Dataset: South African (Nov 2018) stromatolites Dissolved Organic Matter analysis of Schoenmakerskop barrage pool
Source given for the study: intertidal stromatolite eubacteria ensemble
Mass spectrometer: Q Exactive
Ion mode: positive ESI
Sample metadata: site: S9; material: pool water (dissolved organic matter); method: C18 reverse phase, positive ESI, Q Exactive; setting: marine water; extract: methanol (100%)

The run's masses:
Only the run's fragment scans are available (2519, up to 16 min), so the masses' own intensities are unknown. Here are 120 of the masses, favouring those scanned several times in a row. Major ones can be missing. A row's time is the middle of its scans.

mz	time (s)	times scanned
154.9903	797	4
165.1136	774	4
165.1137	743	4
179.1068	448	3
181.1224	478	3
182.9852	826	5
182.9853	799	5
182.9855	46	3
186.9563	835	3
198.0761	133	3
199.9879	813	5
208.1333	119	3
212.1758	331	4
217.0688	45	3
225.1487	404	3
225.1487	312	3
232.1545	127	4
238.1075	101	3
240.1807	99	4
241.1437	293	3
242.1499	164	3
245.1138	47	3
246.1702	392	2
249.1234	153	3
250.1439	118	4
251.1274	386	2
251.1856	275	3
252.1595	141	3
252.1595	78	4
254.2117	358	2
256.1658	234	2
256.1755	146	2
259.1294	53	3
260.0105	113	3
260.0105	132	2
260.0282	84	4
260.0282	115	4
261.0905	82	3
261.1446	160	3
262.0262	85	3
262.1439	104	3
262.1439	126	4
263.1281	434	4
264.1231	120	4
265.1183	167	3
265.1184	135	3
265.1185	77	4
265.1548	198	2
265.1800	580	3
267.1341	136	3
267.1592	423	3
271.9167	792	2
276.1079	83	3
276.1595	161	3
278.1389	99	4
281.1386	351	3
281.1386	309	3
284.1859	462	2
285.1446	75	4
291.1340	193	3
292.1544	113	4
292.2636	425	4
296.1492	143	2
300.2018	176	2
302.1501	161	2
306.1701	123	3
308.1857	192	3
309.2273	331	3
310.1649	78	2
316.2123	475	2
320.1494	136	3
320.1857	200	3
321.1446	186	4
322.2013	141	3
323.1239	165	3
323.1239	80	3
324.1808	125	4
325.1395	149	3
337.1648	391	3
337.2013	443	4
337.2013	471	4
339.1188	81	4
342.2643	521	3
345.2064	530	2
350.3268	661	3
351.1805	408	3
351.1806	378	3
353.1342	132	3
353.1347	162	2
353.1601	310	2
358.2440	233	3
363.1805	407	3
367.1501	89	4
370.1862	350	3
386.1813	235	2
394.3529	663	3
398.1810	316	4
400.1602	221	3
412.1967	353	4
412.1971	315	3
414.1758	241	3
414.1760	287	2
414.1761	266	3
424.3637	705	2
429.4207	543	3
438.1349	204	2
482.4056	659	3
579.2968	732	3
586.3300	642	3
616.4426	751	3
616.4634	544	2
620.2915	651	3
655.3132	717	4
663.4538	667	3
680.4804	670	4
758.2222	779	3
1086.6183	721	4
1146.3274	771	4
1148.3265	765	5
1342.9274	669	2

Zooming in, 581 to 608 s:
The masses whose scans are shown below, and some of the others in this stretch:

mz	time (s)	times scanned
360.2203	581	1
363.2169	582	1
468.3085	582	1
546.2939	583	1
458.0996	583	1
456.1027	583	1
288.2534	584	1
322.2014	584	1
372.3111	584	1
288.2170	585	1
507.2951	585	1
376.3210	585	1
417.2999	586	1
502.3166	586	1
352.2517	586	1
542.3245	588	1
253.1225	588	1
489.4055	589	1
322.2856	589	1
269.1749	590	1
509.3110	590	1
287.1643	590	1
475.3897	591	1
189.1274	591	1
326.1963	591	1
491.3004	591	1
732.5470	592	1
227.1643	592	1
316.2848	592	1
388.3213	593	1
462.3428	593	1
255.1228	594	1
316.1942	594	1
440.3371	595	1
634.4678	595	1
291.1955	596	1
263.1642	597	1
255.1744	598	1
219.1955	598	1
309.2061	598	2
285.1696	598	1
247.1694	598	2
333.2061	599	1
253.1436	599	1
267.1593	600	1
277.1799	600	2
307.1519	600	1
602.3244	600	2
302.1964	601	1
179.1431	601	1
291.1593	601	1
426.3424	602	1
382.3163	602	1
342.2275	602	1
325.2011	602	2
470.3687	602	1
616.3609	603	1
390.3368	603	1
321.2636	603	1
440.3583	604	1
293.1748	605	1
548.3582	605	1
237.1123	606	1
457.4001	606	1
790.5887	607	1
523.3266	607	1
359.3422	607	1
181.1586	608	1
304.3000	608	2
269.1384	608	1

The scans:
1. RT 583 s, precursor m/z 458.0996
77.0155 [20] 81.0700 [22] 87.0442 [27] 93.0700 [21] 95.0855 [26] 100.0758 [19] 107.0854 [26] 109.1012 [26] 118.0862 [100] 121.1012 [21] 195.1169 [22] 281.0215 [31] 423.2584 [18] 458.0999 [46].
Small ions: 121.1012 C9H13+, 118.0862 C5H12NO2+, 109.1012 C8H13+, 107.0854 C8H11+, 100.0758 C5H10NO+, 95.0855 C7H11+, 93.0700 C7H9+, 87.0442 C4H7O2+, 81.0700 C6H9+.

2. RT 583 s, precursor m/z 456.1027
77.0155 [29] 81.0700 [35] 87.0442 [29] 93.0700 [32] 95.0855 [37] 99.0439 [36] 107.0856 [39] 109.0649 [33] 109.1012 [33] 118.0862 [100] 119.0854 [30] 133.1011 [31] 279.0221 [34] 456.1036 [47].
Small ions: 133.1011 C10H13+, 119.0854 C9H11+, 118.0862 C5H12NO2+, 109.1012 C8H13+, 109.0649 C7H9O+, 107.0856 C8H11+, 99.0439 C5H7O2+, 95.0855 C7H11+, 93.0700 C7H9+, 87.0442 C4H7O2+, 81.0700 C6H9+. Ranked ion formulas (unconfirmed): C17H24NNaO10P+ 0.08.

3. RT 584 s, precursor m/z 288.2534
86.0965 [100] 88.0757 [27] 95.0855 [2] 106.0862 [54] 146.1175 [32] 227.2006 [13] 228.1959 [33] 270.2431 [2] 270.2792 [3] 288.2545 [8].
Composition C16H34NO3+; not identified further. Confidence 1.00.
Peak formulas, by exact mass:
  288.2545: precursor
  228.1959: C13H26NO2+ (C3H8O lost)
  227.2006: C14H27O2+ (C2H7NO lost)
  146.1175: C7H16NO2+
  106.0862: C4H12NO2+
  88.0757: C4H10NO+
  86.0965: C5H12N+

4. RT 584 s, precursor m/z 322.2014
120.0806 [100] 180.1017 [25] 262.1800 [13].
Likely formula C18H27NO4 ([M+H]+, ion C18H28NO4+). Confidence 0.99. Likely class: Carboxylic acids and derivatives.
Chance of each structure for C18H27NO4 [M+H]+:
  CCCCCC(O)CC(=O)NC(Cc1ccccc1)C(=O)OC (in silico), p=0.11
  other, p=0.89
Peak formulas, by exact mass:
  262.1800: C16H24NO2+ (C2H4O2 lost)
  180.1017: C10H14NO2+
  120.0806: C8H10N+

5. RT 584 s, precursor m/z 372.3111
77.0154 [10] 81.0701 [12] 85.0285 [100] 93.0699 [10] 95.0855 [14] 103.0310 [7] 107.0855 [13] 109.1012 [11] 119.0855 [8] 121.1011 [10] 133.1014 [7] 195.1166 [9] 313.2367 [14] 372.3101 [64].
Composition C21H42NO4+; not identified further. Confidence 0.97. Likely class: Fatty Acyls.
Peak formulas, by exact mass:
  372.3101: precursor
  313.2367: C18H33O4+ (C3H9N lost)
  133.1014: C10H13+
  121.1011: C9H13+
  119.0855: C9H11+
  109.1012: C8H13+
  107.0855: C8H11+
  95.0855: C7H11+
  93.0699: C7H9+
  85.0285: C4H5O2+
  81.0701: C6H9+

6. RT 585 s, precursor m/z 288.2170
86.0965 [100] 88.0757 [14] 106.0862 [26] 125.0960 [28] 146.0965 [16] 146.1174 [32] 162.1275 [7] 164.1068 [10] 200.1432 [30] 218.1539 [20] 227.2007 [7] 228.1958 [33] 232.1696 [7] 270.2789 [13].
Composition C15H30NO4+; not identified further. Confidence 0.95.
Peak formulas, by exact mass:
  228.1958: C13H26NO2+ (C2H4O2 lost)
  227.2007: C14H27O2+ (CH3NO2 lost)
  218.1539: C14H20NO+
  200.1432: C14H18N+
  146.1174: C7H16NO2+
  146.0965: C10H12N+
  125.0960: C8H13O+
  106.0862: C4H12NO2+
  88.0757: C4H10NO+
  86.0965: C5H12N+

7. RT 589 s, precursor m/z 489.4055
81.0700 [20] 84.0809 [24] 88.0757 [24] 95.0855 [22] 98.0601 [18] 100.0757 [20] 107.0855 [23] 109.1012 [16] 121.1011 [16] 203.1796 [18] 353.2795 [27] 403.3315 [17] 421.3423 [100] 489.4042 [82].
Best ion formula, uncertain: C30H53N2O3+. Confidence 0.64.
Peak formulas, by exact mass:
  489.4042: precursor
  421.3423: C25H45N2O3+ (C5H8 lost)
  403.3315: C25H43N2O2+ (C5H10O lost)
  353.2795: C20H37N2O3+
  203.1796: C15H23+
  121.1011: C9H13+
  109.1012: C8H13+
  107.0855: C8H11+
  100.0757: C5H10NO+
  98.0601: C5H8NO+
  95.0855: C7H11+
  88.0757: C4H10NO+
  84.0809: C5H10N+
  81.0700: C6H9+

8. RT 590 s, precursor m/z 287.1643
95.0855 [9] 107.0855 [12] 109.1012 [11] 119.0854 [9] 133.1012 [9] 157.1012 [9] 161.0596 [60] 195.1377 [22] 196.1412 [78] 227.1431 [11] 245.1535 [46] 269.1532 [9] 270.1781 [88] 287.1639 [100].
Composition C18H23O3+; not identified further. Confidence 0.99.
Peak formulas, by exact mass:
  287.1639: precursor
  269.1532: C18H21O2+ (H2O lost)
  245.1535: C16H21O2+ (C2H2O lost)
  227.1431: C16H19O+ (C2H4O2 lost)
  195.1377: C12H19O2+ (C6H4O lost)
  161.0596: C10H9O2+
  157.1012: C12H13+
  133.1012: C10H13+
  119.0854: C9H11+
  109.1012: C8H13+
  107.0855: C8H11+
  95.0855: C7H11+

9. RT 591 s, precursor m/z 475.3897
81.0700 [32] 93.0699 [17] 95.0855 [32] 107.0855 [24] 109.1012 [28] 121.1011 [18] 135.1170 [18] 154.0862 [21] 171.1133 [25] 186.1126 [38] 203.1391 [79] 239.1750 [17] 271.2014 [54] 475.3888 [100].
Best ion formula, uncertain: C29H51N2O3+. Confidence 0.56.
Peak formulas, by exact mass:
  475.3888: precursor
  271.2014: C14H27N2O3+
  239.1750: C13H23N2O2+
  203.1391: C9H19N2O3+
  186.1126: C9H16NO3+
  171.1133: C8H15N2O2+
  154.0862: C8H12NO2+
  135.1170: C10H15+
  121.1011: C9H13+
  109.1012: C8H13+
  107.0855: C8H11+
  95.0855: C7H11+
  93.0699: C7H9+
  81.0700: C6H9+

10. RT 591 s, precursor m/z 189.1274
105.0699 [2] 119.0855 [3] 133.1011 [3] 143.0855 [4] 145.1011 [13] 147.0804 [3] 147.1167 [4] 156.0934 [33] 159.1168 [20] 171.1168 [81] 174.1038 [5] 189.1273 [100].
Composition C13H17O+; not identified further. Confidence 1.00.
Peak formulas, by exact mass:
  189.1273: precursor
  171.1168: C13H15+ (H2O lost)
  159.1168: C12H15+ (CH2O lost)
  156.0934: C12H12+•
  147.1167: C11H15+ (C2H2O lost)
  145.1011: C11H13+ (C2H4O lost)
  143.0855: C11H11+ (C2H6O lost)

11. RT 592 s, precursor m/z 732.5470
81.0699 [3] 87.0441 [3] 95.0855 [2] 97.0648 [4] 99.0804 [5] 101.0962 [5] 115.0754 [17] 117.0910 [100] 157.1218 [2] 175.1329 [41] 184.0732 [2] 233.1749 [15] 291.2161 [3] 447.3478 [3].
[M+NH4]+ of C36H74O13; best candidate, uncertain: PPG (12), CC(O)COC(C)COC(C)COC(C)COC(C)COC(C)COC(C)COC(C)COC(C)COC(C)COC(C)COC(C)CO. Confidence 0.68. Likely class: Organooxygen compounds.
Chance of each structure for C36H74O13 [M+NH4]+:
  PPG (12), CC(O)COC(C)COC(C)COC(C)COC(C)COC(C)COC(C)COC(C)COC(C)COC(C)COC(C)COC(C)CO, p=0.68
  OCCCOCCCOCCCOCCCOCCCOCCCOCCCOCCCOCCCOCCCOCCCOCCCO, p=0.05
  other, p=0.27
Peak formulas, by exact mass:
  233.1749: C12H25O4+
  175.1329: C9H19O3+
  117.0910: C6H13O2+
  115.0754: C6H11O2+
  101.0962: C6H13O+
  99.0804: C6H11O+
  97.0648: C6H9O+

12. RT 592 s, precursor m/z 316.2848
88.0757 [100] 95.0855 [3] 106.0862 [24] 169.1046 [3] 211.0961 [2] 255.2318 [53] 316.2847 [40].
Likely formula C18H37NO3 ([M+H]+, ion C18H38NO3+). Confidence 0.96. Likely class: Fatty Acyls.
Peak formulas, by exact mass:
  316.2847: precursor
  255.2318: C16H31O2+ (C2H7NO lost)
  106.0862: C4H12NO2+
  88.0757: C4H10NO+

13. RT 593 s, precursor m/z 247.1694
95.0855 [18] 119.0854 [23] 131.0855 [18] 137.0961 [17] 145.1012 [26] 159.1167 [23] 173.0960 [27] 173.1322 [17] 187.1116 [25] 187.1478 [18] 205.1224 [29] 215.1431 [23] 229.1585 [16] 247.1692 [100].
Composition C16H23O2+; not identified further. Confidence 0.99.
Peak formulas, by exact mass:
  247.1692: precursor
  229.1585: C16H21O+ (H2O lost)
  215.1431: C15H19O+ (CH4O lost)
  205.1224: C13H17O2+ (C3H6 lost)
  187.1478: C14H19+ (C2H4O2 lost)
  187.1116: C13H15O+ (C3H8O lost)
  173.1322: C13H17+ (C3H6O2 lost)
  173.0960: C12H13O+ (C4H10O lost)
  159.1167: C12H15+ (C4H8O2 lost)
  145.1012: C11H13+
  137.0961: C9H13O+
  131.0855: C10H11+
  119.0854: C9H11+
  95.0855: C7H11+

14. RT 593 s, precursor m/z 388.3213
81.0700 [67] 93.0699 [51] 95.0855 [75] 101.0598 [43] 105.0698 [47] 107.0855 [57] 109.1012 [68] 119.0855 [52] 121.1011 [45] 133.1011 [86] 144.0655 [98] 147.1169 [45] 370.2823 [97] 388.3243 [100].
Small ions: 147.1169 C11H15+, 144.0655 C6H10NO3+, 133.1011 C10H13+, 121.1011 C9H13+, 119.0855 C9H11+, 109.1012 C8H13+, 107.0855 C8H11+, 105.0698 C8H9+, 101.0598 C5H9O2+, 95.0855 C7H11+, 93.0699 C7H9+, 81.0700 C6H9+.

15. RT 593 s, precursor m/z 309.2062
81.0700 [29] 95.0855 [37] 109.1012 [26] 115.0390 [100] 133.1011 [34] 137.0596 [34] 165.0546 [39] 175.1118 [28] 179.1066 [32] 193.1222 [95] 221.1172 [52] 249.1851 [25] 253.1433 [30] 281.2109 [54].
Composition C18H29O4+; not identified further. Confidence 1.00.
Peak formulas, by exact mass:
  281.2109: C17H29O3+ (CO lost)
  253.1433: C14H21O4+ (C4H8 lost)
  249.1851: C16H25O2+ (C2H4O2 lost)
  221.1172: C13H17O3+ (C5H12O lost)
  193.1222: C12H17O2+
  179.1066: C11H15O2+
  175.1118: C12H15O+
  165.0546: C9H9O3+
  137.0596: C8H9O2+
  133.1011: C10H13+
  115.0390: C5H7O3+
  109.1012: C8H13+
  95.0855: C7H11+
  81.0700: C6H9+

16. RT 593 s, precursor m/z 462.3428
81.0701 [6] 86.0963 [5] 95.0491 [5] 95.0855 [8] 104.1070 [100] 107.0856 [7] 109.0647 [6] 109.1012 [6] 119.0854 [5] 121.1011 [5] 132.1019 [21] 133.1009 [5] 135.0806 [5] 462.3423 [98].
Tentatively LDGCC 14:0, CCCCCCCCCCCCCC(=O)OCC(O)COC(OCC[N+](C)(C)C)C(=O)[O-] or a related isomer (C24H47NO7, [M+H]+). Confidence 0.64.
Chance of each structure for C24H47NO7 [M+H]+:
  LDGCC 14:0, CCCCCCCCCCCCCC(=O)OCC(O)COC(OCC[N+](C)(C)C)C(=O)[O-], p=0.43
  other, p=0.57
Peak formulas, by exact mass:
  462.3423: precursor
  135.0806: C9H11O+
  133.1009: C10H13+
  132.1019: C6H14NO2+
  121.1011: C9H13+
  119.0854: C9H11+
  109.1012: C8H13+
  109.0647: C7H9O+
  107.0856: C8H11+
  104.1070: C5H14NO+
  95.0855: C7H11+
  95.0491: C6H7O+
  86.0963: C5H12N+
  81.0701: C6H9+

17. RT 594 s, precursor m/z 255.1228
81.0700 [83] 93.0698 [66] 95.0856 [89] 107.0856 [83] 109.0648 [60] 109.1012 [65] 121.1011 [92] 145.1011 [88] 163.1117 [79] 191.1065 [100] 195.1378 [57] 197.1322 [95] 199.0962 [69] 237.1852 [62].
Best ion formula, uncertain: C13H19O5+. Confidence 0.80.
Peak formulas, by exact mass:
  199.0962: C10H15O4+ (C3H4O lost)
  191.1065: C12H15O2+ (CH2O2 + H2O lost)
  163.1117: C11H15O+ (C2H4O4 lost)
  145.1011: C11H13+
  121.1011: C9H13+
  109.1012: C8H13+
  109.0648: C7H9O+
  107.0856: C8H11+
  95.0856: C7H11+
  93.0698: C7H9+
  81.0700: C6H9+

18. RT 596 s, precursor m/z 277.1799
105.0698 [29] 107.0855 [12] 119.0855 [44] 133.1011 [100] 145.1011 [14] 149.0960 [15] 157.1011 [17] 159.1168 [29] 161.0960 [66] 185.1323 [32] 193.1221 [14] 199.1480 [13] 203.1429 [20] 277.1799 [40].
Composition C17H25O3+; not identified further. Confidence 1.00.
Peak formulas, by exact mass:
  277.1799: precursor
  203.1429: C14H19O+ (C3H6O2 lost)
  199.1480: C15H19+ (C2H6O3 lost)
  193.1221: C12H17O2+ (C5H8O lost)
  185.1323: C14H17+ (C3H8O3 lost)
  161.0960: C11H13O+
  159.1168: C12H15+
  157.1011: C12H13+
  149.0960: C10H13O+
  145.1011: C11H13+
  133.1011: C10H13+
  119.0855: C9H11+
  107.0855: C8H11+
  105.0698: C8H9+

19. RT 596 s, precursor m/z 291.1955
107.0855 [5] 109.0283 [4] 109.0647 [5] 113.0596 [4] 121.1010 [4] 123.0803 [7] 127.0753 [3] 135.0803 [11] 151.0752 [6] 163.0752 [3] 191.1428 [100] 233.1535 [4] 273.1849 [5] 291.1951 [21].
Composition C18H27O3+; not identified further. Confidence 1.00.
Peak formulas, by exact mass:
  291.1951: precursor
  273.1849: C18H25O2+ (H2O lost)
  233.1535: C15H21O2+ (C3H6O lost)
  191.1428: C13H19O+
  151.0752: C9H11O2+
  135.0803: C9H11O+
  123.0803: C8H11O+
  121.1010: C9H13+
  109.0647: C7H9O+
  107.0855: C8H11+

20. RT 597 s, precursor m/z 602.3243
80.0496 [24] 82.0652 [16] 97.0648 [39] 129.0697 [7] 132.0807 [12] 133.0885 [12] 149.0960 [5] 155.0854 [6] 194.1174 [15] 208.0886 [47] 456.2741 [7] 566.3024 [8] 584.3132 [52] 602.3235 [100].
Precursor loses H2O to 584.3132, 2 H2O to 566.3024. Ranked ion formulas (unconfirmed): C33H49NO7P+ 0.85. Assuming C33H49NO7P+: fragments: 584.3132 C33H47NO6P+, 566.3024 C33H45NO5P+, 194.1174 C11H16NO2+, 155.0854 C12H11+, 149.0960 C10H13O+, 132.0807 C9H10N+, 129.0697 C10H9+, 97.0648 C6H9O+, 82.0652 C5H8N+, 80.0496 C5H6N+.

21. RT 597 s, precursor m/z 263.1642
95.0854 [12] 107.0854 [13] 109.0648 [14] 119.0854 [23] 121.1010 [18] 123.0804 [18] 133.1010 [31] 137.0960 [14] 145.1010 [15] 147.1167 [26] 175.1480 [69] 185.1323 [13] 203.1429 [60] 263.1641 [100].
Composition C16H23O3+; not identified further. Confidence 1.00.
Peak formulas, by exact mass:
  263.1641: precursor
  203.1429: C14H19O+ (C2H4O2 lost)
  185.1323: C14H17+ (C2H6O3 lost)
  175.1480: C13H19+ (C3H4O3 lost)
  147.1167: C11H15+
  145.1010: C11H13+
  137.0960: C9H13O+
  133.1010: C10H13+
  123.0804: C8H11O+
  121.1010: C9H13+
  119.0854: C9H11+
  109.0648: C7H9O+
  107.0854: C8H11+
  95.0854: C7H11+

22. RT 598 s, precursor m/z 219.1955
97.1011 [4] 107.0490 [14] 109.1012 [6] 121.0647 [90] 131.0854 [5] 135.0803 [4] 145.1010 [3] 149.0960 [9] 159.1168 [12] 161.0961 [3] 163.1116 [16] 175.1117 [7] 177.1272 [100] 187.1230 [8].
Composition C12H27O3+; not identified further. A better scan would help confirm this. Much of the strong signal is not assigned to this ion.

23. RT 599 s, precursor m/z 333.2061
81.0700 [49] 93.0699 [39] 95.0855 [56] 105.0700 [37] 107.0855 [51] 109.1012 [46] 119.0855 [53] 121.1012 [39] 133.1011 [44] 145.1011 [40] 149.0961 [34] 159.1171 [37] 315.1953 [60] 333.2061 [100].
Composition C20H29O4+; not identified further. Confidence 1.00.
Peak formulas, by exact mass:
  333.2061: precursor
  315.1953: C20H27O3+ (H2O lost)
  159.1171: C12H15+
  149.0961: C10H13O+
  145.1011: C11H13+
  133.1011: C10H13+
  121.1012: C9H13+
  119.0855: C9H11+
  109.1012: C8H13+
  107.0855: C8H11+
  105.0700: C8H9+
  95.0855: C7H11+
  93.0699: C7H9+
  81.0700: C6H9+

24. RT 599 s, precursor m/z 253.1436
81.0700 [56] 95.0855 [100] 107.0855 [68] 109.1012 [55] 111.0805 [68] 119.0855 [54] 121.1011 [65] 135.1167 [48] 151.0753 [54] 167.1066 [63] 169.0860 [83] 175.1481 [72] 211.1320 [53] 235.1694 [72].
Composition C14H21O4+; not identified further. Confidence 0.96.
Peak formulas, by exact mass:
  211.1320: C12H19O3+ (C2H2O lost)
  175.1481: C13H19+ (CH2O4 lost)
  169.0860: C9H13O3+ (C5H8O lost)
  167.1066: C10H15O2+ (C4H6O2 lost)
  151.0753: C9H11O2+
  135.1167: C10H15+
  121.1011: C9H13+
  119.0855: C9H11+
  111.0805: C7H11O+
  109.1012: C8H13+
  107.0855: C8H11+
  95.0855: C7H11+
  81.0700: C6H9+

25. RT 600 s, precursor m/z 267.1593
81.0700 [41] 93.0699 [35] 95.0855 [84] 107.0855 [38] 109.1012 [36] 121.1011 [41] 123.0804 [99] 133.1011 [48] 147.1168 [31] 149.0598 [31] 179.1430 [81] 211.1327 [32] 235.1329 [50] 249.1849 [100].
Composition C15H23O4+; not identified further. Confidence 1.00.
Peak formulas, by exact mass:
  235.1329: C14H19O3+ (CH4O lost)
  211.1327: C12H19O3+ (C3H4O lost)
  179.1430: C12H19O+ (C3H4O3 lost)
  149.0598: C9H9O2+
  147.1168: C11H15+
  133.1011: C10H13+
  123.0804: C8H11O+
  121.1011: C9H13+
  109.1012: C8H13+
  107.0855: C8H11+
  95.0855: C7H11+
  93.0699: C7H9+
  81.0700: C6H9+

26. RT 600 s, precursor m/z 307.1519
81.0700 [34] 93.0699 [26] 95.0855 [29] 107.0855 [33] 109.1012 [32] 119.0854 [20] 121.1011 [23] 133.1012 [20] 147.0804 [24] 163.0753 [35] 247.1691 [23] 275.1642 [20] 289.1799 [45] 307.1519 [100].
Likely formula C15H24O5 ([M+Na]+, ion C15H24NaO5+). Confidence 0.94.
Chance of each structure for C15H24O5 [M+Na]+:
  CC1CCC2C(C)C(O)OC3OCC4(C)CC1C32OO4, p=0.10
  CC1CCC2C(C)CCC3C(C)C(=O)OC(O1)C23OO, p=0.07
  other, p=0.83
Peak formulas, by exact mass:
  307.1519: precursor
  163.0753: C10H11O2+
  147.0804: C10H11O+
  133.1012: C10H13+
  121.1011: C9H13+
  119.0854: C9H11+
  109.1012: C8H13+
  107.0855: C8H11+
  95.0855: C7H11+
  93.0699: C7H9+
  81.0700: C6H9+

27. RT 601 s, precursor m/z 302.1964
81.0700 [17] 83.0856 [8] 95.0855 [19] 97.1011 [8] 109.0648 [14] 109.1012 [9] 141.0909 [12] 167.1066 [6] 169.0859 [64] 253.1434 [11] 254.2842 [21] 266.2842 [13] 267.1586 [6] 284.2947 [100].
Appears at about the same time as scan 26, and the two masses fit one molecule, C15H24O5, as [M+Na]+ there and [M+NH4]+ here. So this ion is probably C15H28NO5+.
Peak formulas, by exact mass:
  267.1586: C15H23O4+ (H2O + NH3 lost)
  253.1434: C14H21O4+
  169.0859: C9H13O3+
  167.1066: C10H15O2+
  141.0909: C8H13O2+
  109.1012: C8H13+
  109.0648: C7H9O+
  97.1011: C7H13+
  95.0855: C7H11+
  83.0856: C6H11+
  81.0700: C6H9+

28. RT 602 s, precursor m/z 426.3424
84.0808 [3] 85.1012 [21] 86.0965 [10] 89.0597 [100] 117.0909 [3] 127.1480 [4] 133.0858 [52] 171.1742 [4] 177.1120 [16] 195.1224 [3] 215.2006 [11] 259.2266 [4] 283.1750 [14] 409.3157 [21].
[M+NH4]+ of C21H44O7; best candidate, uncertain: CCCCCCCCCOCCOCCOCCOCCOCCOCCO. Confidence 0.66. Likely class: Organooxygen compounds.
Chance of each structure for C21H44O7 [M+NH4]+:
  CCCCCCCCCOCCOCCOCCOCCOCCOCCO, p=0.66
  other, p=0.34
Peak formulas, by exact mass:
  409.3157: C21H45O7+ (NH3 lost)
  283.1750: C12H27O7+
  215.2006: C13H27O2+
  177.1120: C8H17O4+
  171.1742: C11H23O+
  133.0858: C6H13O3+
  89.0597: C4H9O2+
  85.1012: C6H13+

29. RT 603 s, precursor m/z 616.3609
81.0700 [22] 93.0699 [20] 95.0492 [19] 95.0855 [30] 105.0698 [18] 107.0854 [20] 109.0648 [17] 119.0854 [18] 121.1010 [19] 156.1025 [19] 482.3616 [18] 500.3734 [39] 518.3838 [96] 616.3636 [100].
Precursor loses H3PO4 to 518.3838. Ranked ion formulas (unconfirmed): C31H55NO9P+ 0.60. The first would be C31H54NO9P as [M+H]+. Assuming C31H55NO9P+: assigned ions: 518.3838 C31H52NO5+, 156.1025 C8H14NO2+, 121.1010 C9H13+, 119.0854 C9H11+, 109.0648 C7H9O+, 107.0854 C8H11+, 105.0698 C8H9+, 95.0855 C7H11+, 95.0492 C6H7O+, 93.0699 C7H9+, 81.0700 C6H9+.

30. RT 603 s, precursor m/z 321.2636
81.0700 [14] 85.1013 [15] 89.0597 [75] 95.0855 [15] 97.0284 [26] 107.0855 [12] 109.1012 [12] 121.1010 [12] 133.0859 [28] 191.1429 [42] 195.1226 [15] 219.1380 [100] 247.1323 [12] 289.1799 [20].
Likely formula C17H36O5 ([M+H]+, ion C17H37O5+). Confidence 0.92. Likely class: Organooxygen compounds. A better scan would help confirm this.
Chance of each structure for C17H36O5 [M+H]+:
  2-[2-[2-(2-nonoxyethoxy)ethoxy]ethoxy]ethanol, CCCCCCCCCOCCOCCOCCOCCO, p=0.18
  other, p=0.82
Peak formulas, by exact mass:
  195.1226: C8H19O5+
  121.1010: C9H13+
  109.1012: C8H13+
  107.0855: C8H11+
  97.0284: C5H5O2+
  95.0855: C7H11+
  85.1013: C6H13+
  81.0700: C6H9+

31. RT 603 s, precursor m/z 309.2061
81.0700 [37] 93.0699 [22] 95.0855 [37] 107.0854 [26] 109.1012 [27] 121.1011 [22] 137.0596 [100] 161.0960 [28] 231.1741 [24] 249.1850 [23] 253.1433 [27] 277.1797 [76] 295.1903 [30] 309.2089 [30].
Composition C18H29O4+; not identified further. Confidence 0.98.
Peak formulas, by exact mass:
  309.2089: precursor
  295.1903: C17H27O4+ (CH2 lost)
  277.1797: C17H25O3+ (CH4O lost)
  253.1433: C14H21O4+ (C4H8 lost)
  249.1850: C16H25O2+ (C2H4O2 lost)
  231.1741: C16H23O+ (C2H6O3 lost)
  161.0960: C11H13O+
  137.0596: C8H9O2+
  121.1011: C9H13+
  109.1012: C8H13+
  107.0854: C8H11+
  95.0855: C7H11+
  93.0699: C7H9+
  81.0700: C6H9+

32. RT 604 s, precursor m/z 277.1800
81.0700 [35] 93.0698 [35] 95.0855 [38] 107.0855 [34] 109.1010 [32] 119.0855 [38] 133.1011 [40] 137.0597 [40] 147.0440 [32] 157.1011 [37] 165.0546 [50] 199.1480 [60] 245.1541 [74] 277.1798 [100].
Composition C17H25O3+; not identified further. Confidence 1.00.
Peak formulas, by exact mass:
  277.1798: precursor
  245.1541: C16H21O2+ (CH4O lost)
  199.1480: C15H19+ (C2H6O3 lost)
  165.0546: C9H9O3+
  157.1011: C12H13+
  147.0440: C9H7O2+
  137.0597: C8H9O2+
  133.1011: C10H13+
  119.0855: C9H11+
  109.1010: C8H13+
  107.0855: C8H11+
  95.0855: C7H11+
  93.0698: C7H9+
  81.0700: C6H9+

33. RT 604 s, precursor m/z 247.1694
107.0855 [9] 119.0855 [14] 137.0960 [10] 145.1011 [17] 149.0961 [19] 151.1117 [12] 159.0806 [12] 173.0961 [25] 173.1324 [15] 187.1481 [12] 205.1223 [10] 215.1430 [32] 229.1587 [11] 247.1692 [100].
Composition C16H23O2+; not identified further. Confidence 1.00.
Peak formulas, by exact mass:
  247.1692: precursor
  229.1587: C16H21O+ (H2O lost)
  215.1430: C15H19O+ (CH4O lost)
  205.1223: C13H17O2+ (C3H6 lost)
  187.1481: C14H19+ (C2H4O2 lost)
  173.1324: C13H17+ (C3H6O2 lost)
  173.0961: C12H13O+ (C4H10O lost)
  159.0806: C11H11O+ (C5H12O lost)
  151.1117: C10H15O+ (C6H8O lost)
  149.0961: C10H13O+ (C6H10O lost)
  145.1011: C11H13+
  137.0960: C9H13O+
  119.0855: C9H11+
  107.0855: C8H11+

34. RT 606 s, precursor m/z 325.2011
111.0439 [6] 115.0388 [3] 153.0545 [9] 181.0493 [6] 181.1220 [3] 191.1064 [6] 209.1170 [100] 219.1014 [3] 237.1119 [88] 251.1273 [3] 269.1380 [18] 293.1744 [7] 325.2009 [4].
Best ion formula, uncertain: C18H29O5+. Confidence 0.84.
Peak formulas, by exact mass:
  325.2009: precursor
  293.1744: C17H25O4+ (CH4O lost)
  269.1380: C14H21O5+ (C4H8 lost)
  237.1119: C13H17O4+ (C5H12O lost)
  209.1170: C12H17O3+
  191.1064: C12H15O2+
  181.0493: C9H9O4+
  153.0545: C8H9O3+
  111.0439: C6H7O2+

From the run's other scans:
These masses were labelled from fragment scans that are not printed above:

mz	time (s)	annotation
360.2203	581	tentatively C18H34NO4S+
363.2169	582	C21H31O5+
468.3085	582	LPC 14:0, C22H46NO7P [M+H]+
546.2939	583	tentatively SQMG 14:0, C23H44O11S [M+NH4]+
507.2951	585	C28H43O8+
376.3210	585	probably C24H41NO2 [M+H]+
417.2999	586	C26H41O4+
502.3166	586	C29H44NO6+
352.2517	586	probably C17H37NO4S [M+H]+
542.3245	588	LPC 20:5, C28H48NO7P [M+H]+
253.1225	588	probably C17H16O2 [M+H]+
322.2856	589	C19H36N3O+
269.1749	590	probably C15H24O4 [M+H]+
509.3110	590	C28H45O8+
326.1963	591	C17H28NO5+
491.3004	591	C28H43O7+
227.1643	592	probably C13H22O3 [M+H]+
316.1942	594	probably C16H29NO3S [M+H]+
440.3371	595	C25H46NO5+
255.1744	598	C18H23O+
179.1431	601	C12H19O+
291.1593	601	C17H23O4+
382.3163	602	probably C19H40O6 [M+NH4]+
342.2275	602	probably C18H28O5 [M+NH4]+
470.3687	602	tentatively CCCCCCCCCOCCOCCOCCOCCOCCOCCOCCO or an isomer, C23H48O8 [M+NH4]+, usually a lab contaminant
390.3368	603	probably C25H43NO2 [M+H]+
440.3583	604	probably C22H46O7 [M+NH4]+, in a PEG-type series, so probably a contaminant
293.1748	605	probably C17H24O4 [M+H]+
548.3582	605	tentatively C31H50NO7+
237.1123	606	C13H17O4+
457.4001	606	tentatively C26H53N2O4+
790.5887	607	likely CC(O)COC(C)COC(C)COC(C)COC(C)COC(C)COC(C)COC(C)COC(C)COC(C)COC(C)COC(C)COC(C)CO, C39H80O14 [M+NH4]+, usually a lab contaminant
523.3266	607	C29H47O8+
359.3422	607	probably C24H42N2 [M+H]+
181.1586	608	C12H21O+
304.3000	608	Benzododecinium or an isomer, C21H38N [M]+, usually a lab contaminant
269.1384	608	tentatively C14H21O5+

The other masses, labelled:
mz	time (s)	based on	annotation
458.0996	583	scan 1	unassigned
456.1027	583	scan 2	unassigned
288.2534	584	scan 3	C16H34NO3+
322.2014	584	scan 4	probably C18H27NO4 [M+H]+
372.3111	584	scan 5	C21H42NO4+
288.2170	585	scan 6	C15H30NO4+
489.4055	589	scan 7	tentatively C30H53N2O3+
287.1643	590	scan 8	C18H23O3+
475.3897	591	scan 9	tentatively C29H51N2O3+
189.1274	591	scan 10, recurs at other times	C13H17O+ (perhaps background, or a peak's tail)
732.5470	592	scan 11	tentatively PPG (12), C36H74O13 [M+NH4]+, usually a lab contaminant
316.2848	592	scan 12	probably C18H37NO3 [M+H]+
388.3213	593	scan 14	unassigned
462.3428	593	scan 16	tentatively LDGCC 14:0 or an isomer, C24H47NO7 [M+H]+
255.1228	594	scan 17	tentatively C13H19O5+
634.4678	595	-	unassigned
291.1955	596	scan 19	C18H27O3+
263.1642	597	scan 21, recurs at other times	C16H23O3+ (perhaps background, or a peak's tail)
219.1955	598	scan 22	probably C12H27O3+ (the spectrum may be mixed)
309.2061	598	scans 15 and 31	C18H29O4+
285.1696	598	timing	probably [M+H]+ of the molecule that gives 302.1964 (C15H24O5)
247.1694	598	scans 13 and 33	C16H23O2+
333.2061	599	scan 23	C20H29O4+
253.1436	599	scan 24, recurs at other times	C14H21O4+ (perhaps background, or a peak's tail)
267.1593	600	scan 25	C15H23O4+
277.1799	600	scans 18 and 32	C17H25O3+
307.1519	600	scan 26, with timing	probably [M+Na]+ of the molecule that gives 302.1964 (C15H24O5)
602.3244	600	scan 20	unassigned
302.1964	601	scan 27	probably C15H24O5 [M+NH4]+
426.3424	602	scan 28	tentatively CCCCCCCCCOCCOCCOCCOCCOCCOCCO, C21H44O7 [M+NH4]+, usually a lab contaminant
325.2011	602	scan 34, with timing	probably [M+H]+ of the molecule that gives 342.2275 (C18H28O5)
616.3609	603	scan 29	unassigned
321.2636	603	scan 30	probably C17H36O5 [M+H]+

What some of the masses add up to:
- At 601 s, 3 masses probably come from one molecule, C15H24O5: 302.1964 [M+NH4]+, 285.1696 [M+H]+ and 307.1519 [M+Na]+.
- At 602 s, 2 masses probably come from one molecule, C18H28O5: 342.2275 [M+NH4]+ and 325.2011 [M+H]+.